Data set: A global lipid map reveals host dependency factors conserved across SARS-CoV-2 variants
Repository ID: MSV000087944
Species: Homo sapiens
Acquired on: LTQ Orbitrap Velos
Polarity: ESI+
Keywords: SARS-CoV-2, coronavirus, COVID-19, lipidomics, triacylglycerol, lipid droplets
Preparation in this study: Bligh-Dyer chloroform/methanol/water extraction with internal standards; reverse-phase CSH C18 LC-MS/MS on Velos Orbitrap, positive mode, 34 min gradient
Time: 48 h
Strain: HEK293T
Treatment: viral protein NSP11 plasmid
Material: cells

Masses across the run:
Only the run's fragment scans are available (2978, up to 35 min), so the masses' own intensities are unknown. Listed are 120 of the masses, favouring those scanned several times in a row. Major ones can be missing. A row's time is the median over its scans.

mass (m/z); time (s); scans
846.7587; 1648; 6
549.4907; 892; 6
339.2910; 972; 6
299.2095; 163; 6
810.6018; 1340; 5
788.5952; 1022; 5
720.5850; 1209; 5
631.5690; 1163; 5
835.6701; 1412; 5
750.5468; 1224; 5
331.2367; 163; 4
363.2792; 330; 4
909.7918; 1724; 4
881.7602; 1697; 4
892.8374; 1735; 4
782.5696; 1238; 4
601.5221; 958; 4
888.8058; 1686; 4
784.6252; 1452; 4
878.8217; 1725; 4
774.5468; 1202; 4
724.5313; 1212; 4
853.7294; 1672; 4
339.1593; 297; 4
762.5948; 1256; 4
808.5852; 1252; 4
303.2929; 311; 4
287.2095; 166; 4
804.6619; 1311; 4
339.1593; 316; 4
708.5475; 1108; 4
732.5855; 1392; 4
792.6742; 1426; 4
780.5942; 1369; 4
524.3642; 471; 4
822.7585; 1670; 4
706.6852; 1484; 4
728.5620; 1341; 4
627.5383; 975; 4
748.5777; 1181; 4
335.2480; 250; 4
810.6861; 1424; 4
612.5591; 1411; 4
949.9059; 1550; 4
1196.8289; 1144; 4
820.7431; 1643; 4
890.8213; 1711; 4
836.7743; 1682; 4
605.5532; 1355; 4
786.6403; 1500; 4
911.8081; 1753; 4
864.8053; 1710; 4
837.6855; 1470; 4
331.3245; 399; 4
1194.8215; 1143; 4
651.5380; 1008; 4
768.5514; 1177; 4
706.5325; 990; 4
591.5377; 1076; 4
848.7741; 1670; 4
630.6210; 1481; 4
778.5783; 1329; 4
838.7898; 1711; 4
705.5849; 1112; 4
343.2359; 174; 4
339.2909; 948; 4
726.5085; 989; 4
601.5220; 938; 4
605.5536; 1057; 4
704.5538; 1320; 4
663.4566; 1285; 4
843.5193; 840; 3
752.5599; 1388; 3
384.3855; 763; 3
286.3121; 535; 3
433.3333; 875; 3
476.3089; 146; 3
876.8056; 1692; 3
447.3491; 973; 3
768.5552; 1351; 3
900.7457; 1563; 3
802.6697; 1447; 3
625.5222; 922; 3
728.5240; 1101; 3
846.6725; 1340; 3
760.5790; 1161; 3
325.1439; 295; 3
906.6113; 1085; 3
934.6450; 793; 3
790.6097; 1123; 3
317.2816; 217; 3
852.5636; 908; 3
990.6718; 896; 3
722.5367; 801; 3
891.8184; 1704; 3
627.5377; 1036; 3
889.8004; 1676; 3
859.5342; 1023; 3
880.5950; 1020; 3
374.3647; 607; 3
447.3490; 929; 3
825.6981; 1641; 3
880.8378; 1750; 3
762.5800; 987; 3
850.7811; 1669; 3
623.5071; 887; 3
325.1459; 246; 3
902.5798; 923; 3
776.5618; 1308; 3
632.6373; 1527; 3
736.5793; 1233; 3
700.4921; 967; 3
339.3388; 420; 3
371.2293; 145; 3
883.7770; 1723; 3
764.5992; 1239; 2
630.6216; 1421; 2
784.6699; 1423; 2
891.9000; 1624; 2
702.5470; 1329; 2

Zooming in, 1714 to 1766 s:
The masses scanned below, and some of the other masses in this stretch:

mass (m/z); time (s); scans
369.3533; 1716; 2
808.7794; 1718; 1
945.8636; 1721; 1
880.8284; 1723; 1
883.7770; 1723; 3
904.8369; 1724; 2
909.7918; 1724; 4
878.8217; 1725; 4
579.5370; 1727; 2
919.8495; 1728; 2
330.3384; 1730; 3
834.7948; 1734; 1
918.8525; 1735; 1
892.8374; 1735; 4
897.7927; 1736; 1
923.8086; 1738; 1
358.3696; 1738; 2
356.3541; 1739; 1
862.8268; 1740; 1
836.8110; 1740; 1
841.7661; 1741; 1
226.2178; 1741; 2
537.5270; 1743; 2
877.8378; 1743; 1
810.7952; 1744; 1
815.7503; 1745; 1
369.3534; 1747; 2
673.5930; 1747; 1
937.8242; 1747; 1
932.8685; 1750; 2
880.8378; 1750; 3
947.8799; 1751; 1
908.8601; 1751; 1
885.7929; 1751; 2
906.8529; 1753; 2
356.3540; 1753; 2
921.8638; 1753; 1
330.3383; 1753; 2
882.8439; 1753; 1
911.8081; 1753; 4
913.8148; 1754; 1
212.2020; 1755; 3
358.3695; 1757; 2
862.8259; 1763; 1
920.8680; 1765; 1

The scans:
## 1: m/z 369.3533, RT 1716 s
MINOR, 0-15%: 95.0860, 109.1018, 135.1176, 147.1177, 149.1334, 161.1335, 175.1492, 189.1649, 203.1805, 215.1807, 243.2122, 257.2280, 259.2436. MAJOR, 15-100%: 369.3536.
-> Composition C27H45+; not identified further. (p = 1.00).
Peak assignments:
  369.3536 C27H45+ precursor
  259.2436 C19H31+
  257.2280 C19H29+
  243.2122 C18H27+
  215.1807 C16H23+
  203.1805 C15H23+
  189.1649 C14H21+
  175.1492 C13H19+
  161.1335 C12H17+
  149.1334 C11H17+
  147.1177 C11H15+
  135.1176 C10H15+
  109.1018 C8H13+
  95.0860 C7H11+

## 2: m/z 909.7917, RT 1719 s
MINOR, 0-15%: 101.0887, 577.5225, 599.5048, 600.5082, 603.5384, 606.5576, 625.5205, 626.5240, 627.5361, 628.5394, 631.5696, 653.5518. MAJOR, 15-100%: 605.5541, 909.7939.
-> Ion C57H106NaO6+, likely [M+Na]+ of C57H106O6; structure open. (p = 0.95). Likely class: Glycerolipids.
Peak assignments:
  909.7939 C57H106NaO6+ precursor
  653.5518 C41H74NaO4+
  631.5696 C41H75O4+
  627.5361 C39H72NaO4+
  625.5205 C39H70NaO4+
  605.5541 C39H73O4+
  603.5384 C39H71O4+
  599.5048 C37H68NaO4+
  577.5225 C37H69O4+

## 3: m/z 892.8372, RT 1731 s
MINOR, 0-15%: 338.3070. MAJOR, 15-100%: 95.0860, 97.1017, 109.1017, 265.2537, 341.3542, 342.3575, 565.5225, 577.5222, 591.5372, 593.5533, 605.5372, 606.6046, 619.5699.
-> [M+NH4]+ of TG 53:1, C56H106O6 (rule-based lipid annotation).
Peak assignments:
  619.5699 C40H75O4+
  593.5533 C38H73O4+
  591.5372 C38H71O4+
  577.5222 C37H69O4+
  565.5225 C36H69O4+
  338.3070 C21H40NO2+
  265.2537 C18H33O+
  109.1017 C8H13+
  97.1017 C7H13+
  95.0860 C7H11+

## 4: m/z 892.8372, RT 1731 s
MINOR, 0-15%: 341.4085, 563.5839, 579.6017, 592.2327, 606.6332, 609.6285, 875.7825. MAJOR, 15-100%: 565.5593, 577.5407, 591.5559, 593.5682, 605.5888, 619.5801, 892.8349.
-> Ion formula probably C56H110NO6+.

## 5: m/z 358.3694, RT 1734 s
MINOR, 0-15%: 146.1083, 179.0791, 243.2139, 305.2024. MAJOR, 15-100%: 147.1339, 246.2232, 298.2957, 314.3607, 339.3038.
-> Ion formula probably C22H48NO2+.

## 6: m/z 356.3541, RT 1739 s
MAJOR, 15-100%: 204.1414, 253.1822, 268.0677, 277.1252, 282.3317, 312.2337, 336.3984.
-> Composition C22H46NO2+; not identified further.

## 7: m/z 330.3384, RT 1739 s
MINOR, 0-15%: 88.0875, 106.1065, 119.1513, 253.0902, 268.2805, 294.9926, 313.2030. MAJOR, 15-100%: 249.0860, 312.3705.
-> Ion formula probably C20H44NO2+. Some main peaks are unassigned, so the spectrum may be mixed.

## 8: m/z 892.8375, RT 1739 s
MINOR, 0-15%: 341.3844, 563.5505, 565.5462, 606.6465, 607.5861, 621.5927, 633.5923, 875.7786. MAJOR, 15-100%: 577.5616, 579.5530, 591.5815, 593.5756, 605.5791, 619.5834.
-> Ion formula probably C56H110NO6+.

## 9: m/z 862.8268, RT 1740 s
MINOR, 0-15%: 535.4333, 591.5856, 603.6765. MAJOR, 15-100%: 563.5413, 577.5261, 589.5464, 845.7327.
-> Composition C55H108NO5+; not identified further. (p = 0.97). Likely class: Glycerolipids.
Peak assignments:
  589.5464 C38H71NO3+•
  563.5413 C37H71O3+

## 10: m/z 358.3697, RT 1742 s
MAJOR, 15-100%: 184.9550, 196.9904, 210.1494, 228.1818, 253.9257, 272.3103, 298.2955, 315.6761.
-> Ion formula probably C22H48NO2+.

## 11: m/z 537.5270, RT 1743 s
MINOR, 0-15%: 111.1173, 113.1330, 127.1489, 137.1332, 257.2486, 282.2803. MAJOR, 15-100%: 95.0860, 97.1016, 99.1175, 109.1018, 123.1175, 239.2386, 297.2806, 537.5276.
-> Candidate ion formulas, none certain: C35H69O3+ 0.78. The first would be C35H68O3 as [M+H]+. Under C35H69O3+: fragments: 297.2806 C19H37O2+, 257.2486 C16H33O2+, 239.2386 C16H31O+, 137.1332 C10H17+, 127.1489 C9H19+, 123.1175 C9H15+, 113.1330 C8H17+, 111.1173 C8H15+, 109.1018 C8H13+, 99.1175 C7H15+, 97.1016 C7H13+, 95.0860 C7H11+. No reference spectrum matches.

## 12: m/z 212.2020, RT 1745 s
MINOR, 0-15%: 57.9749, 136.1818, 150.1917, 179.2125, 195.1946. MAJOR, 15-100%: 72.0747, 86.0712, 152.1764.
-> Ion formula probably C13H26NO+. A better scan would help confirm this. Some main peaks are unassigned, so the spectrum may be mixed.

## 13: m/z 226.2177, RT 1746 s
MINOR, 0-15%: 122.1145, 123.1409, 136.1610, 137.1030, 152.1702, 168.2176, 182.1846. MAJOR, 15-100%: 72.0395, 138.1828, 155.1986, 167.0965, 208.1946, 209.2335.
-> Ion formula probably C14H28NO+. A better scan would help confirm this. Some main peaks are unassigned, so the spectrum may be mixed.

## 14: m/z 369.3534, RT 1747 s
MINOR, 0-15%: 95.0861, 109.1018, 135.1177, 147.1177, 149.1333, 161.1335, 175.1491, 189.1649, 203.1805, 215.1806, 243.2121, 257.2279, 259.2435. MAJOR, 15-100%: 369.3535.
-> Composition C27H45+; not identified further. (p = 1.00). Likely class: Steroids and steroid derivatives.
Peak assignments:
  369.3535 C27H45+ precursor
  259.2435 C19H31+
  257.2279 C19H29+
  243.2121 C18H27+
  215.1806 C16H23+
  203.1805 C15H23+
  189.1649 C14H21+
  175.1491 C13H19+
  161.1335 C12H17+
  149.1333 C11H17+
  147.1177 C11H15+
  135.1177 C10H15+
  109.1018 C8H13+
  95.0861 C7H11+

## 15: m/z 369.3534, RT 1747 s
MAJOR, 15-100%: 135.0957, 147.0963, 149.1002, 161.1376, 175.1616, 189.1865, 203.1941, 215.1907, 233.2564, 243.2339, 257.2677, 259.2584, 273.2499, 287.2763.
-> Composition C27H45+; not identified further. A better scan would help confirm this. Some main peaks are unassigned, so the spectrum may be mixed.

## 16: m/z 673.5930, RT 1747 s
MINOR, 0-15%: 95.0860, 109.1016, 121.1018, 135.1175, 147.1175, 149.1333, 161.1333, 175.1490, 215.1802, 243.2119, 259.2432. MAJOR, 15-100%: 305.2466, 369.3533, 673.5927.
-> Ion C45H78NaO2+, likely [M+Na]+ of C45H78O2; structure open. (p = 0.97). Likely class: Steroids and steroid derivatives.
Peak assignments:
  673.5927 C45H78NaO2+ precursor
  369.3533 C27H45+
  305.2466 C18H34NaO2+
  175.1490 C13H19+
  161.1333 C12H17+
  149.1333 C11H17+
  147.1175 C11H15+
  135.1175 C10H15+

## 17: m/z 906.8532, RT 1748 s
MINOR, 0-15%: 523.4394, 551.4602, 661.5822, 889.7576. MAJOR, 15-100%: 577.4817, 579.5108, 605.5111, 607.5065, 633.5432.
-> Composition C57H112NO6+; not identified further. A better scan would help confirm this. Some main peaks are unassigned, so the spectrum may be mixed.

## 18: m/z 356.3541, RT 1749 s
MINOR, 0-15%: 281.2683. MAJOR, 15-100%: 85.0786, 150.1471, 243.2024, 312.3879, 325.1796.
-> Composition C22H46NO2+; not identified further.

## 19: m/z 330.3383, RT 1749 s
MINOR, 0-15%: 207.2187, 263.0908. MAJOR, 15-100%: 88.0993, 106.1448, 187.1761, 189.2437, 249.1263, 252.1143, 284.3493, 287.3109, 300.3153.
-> Ion formula probably C20H44NO2+. Some main peaks are unassigned, so the spectrum may be mixed.

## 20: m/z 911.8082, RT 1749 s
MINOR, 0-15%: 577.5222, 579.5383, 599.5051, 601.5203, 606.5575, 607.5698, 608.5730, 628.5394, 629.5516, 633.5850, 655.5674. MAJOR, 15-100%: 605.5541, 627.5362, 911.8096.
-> Ion C57H108NaO6+, likely [M+Na]+ of C57H108O6; structure open. (p = 0.87).
Peak assignments:
  911.8096 C57H108NaO6+ precursor
  655.5674 C41H76NaO4+
  633.5850 C41H77O4+
  629.5516 C39H74NaO4+
  627.5362 C39H72NaO4+
  607.5698 C39H75O4+
  605.5541 C39H73O4+
  601.5203 C37H70NaO4+
  599.5051 C37H68NaO4+
  579.5383 C37H71O4+
  577.5222 C37H69O4+

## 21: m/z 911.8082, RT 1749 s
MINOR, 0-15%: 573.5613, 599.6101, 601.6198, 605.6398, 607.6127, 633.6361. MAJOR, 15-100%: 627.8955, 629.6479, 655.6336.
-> Composition C57H108NaO6+; not identified further. A better scan would help confirm this.

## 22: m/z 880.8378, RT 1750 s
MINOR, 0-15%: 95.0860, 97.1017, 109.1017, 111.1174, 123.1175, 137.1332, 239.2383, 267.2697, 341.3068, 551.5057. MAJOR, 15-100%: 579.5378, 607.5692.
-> triacylglycerol; TG 52:0; C55H106O6; [M+NH4]+.
Peak assignments:
  607.5692 C39H75O4+
  579.5378 C37H71O4+
  551.5057 C35H67O4+
  267.2697 C18H35O+
  239.2383 C16H31O+
  123.1175 C9H15+
  109.1017 C8H13+
  97.1017 C7H13+
  95.0860 C7H11+

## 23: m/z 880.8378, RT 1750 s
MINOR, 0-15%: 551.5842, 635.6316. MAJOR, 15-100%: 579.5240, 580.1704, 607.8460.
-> Ion formula probably C55H110NO6+. Some main peaks are unassigned, so the spectrum may be mixed.

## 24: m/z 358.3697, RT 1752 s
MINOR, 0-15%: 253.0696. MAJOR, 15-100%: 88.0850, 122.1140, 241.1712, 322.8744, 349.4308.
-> Ion formula probably C22H48NO2+.

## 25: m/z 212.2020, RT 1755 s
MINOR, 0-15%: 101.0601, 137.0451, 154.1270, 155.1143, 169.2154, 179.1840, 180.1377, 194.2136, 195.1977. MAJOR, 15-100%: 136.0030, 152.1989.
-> Ion formula probably C13H26NO+. Some main peaks are unassigned, so the spectrum may be mixed.

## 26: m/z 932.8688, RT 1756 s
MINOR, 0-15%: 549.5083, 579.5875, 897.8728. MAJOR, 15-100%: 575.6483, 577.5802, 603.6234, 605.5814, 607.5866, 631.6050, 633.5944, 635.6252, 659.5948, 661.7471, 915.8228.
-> Composition C59H114NO6+; not identified further.

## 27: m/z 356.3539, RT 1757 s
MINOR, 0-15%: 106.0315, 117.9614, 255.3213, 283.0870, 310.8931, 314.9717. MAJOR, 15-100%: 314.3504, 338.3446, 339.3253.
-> Ion C22H46NO2+, likely [M+H]+ of C22H45NO2; structure open. (p = 0.87).
Peak assignments:
  338.3446 C22H44NO+ (H2O lost)
Possible structures for C22H45NO2 [M+H]+ (probability):
  Arachidoyl Ethanolamide, CCCCCCCCCCCCCCCCCCCC(=O)NCCO, p=12%
  something else, p=88%

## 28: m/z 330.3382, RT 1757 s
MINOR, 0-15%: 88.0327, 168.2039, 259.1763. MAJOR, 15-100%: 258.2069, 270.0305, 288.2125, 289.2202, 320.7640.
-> Ion C20H44NO2+, likely [M+NH4]+ of C20H40O2; structure open. Some main peaks are unassigned, so the spectrum may be mixed.

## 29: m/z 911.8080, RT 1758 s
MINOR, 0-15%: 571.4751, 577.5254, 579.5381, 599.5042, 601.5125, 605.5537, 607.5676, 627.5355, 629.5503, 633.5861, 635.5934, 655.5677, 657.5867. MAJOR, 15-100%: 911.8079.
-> Ion C57H108NaO6+, likely [M+Na]+ of C57H108O6; structure open. (p = 0.84). Likely class: Glycerolipids.
Peak assignments:
  911.8079 C57H108NaO6+ precursor
  657.5867 C43H77O4+
  655.5677 C41H76NaO4+
  633.5861 C41H77O4+
  629.5503 C39H74NaO4+
  627.5355 C39H72NaO4+
  605.5537 C39H73O4+
  599.5042 C37H68NaO4+
  579.5381 C37H71O4+

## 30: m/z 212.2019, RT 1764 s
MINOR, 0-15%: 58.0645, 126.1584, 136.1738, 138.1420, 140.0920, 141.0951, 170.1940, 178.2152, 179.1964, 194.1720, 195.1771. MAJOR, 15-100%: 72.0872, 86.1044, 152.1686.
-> Ion formula probably C13H26NO+. Some main peaks are unassigned, so the spectrum may be mixed.

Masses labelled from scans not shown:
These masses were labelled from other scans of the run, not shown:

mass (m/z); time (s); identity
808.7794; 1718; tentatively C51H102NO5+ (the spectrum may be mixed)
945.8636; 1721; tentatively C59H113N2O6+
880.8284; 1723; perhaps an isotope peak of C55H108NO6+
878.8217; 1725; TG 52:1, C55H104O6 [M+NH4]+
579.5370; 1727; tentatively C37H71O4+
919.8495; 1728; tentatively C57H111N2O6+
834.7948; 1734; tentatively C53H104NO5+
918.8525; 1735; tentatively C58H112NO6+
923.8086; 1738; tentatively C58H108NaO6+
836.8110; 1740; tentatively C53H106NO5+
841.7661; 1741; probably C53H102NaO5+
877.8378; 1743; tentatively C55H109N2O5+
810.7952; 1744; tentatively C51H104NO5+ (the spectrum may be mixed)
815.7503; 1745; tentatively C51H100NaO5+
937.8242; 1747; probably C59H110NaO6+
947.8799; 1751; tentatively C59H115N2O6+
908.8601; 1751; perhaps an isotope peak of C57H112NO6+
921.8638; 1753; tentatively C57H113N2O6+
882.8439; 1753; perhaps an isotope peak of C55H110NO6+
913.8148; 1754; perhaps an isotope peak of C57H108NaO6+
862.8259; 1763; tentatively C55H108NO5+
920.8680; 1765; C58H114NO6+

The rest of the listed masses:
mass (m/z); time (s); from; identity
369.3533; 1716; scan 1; C27H45+
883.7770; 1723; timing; probably [M+Na]+ of the molecule that gives 878.8217 (TG 52:1)
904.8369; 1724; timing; probably [M+NH4]+ of the molecule that gives 909.7918 (C57H106O6)
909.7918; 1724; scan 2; probably C57H106O6 [M+Na]+
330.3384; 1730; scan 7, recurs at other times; tentatively C20H44NO2+ (the spectrum may be mixed) (perhaps background, or a peak's tail)
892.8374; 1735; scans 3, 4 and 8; TG 53:1, C56H106O6 [M+NH4]+
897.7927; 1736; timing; probably [M+Na]+ of the molecule that gives 892.8374 (TG 53:1)
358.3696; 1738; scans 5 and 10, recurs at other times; tentatively C22H48NO2+ (perhaps background, or a peak's tail)
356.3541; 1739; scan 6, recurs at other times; probably C22H46NO2+ (perhaps background, or a peak's tail)
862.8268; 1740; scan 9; C55H108NO5+
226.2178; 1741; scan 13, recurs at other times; tentatively C14H28NO+ (the spectrum may be mixed) (perhaps background, or a peak's tail)
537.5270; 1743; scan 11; unassigned
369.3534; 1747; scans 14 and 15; C27H45+
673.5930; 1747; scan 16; probably C45H78O2 [M+Na]+
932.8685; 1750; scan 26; probably C59H114NO6+
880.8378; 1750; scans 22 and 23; TG 52:0, C55H106O6 [M+NH4]+
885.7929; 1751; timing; probably [M+Na]+ of the molecule that gives 880.8378 (TG 52:0)
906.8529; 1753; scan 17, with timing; probably [M+NH4]+ of the molecule that gives 911.8081 (C57H108O6)
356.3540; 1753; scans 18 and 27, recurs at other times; probably C22H45NO2 [M+H]+ (perhaps background, or a peak's tail)
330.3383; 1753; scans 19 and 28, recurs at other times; probably C20H40O2 [M+NH4]+ (the spectrum may be mixed) (perhaps background, or a peak's tail)
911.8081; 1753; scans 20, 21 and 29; probably C57H108O6 [M+Na]+
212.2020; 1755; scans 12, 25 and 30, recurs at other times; tentatively C13H26NO+ (the spectrum may be mixed) (perhaps background, or a peak's tail)
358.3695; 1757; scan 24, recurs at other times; tentatively C22H48NO2+ (perhaps background, or a peak's tail)

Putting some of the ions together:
- At 1724 s, 2 masses probably come from one molecule, C57H106O6: 909.7918 [M+Na]+ and 904.8369 [M+NH4]+.
- At 1725 s, 2 masses probably come from one molecule, TG 52:1 (C55H104O6): 878.8217 [M+NH4]+ and 883.7770 [M+Na]+.
- At 1735 s, 2 masses probably come from one molecule, TG 53:1 (C56H106O6): 892.8374 [M+NH4]+ and 897.7927 [M+Na]+.
- At 1750 s, 2 masses probably come from one molecule, TG 52:0 (C55H106O6): 880.8378 [M+NH4]+ and 885.7929 [M+Na]+.
- At 1753 s, 2 masses probably come from one molecule, C57H108O6: 911.8081 [M+Na]+ and 906.8529 [M+NH4]+.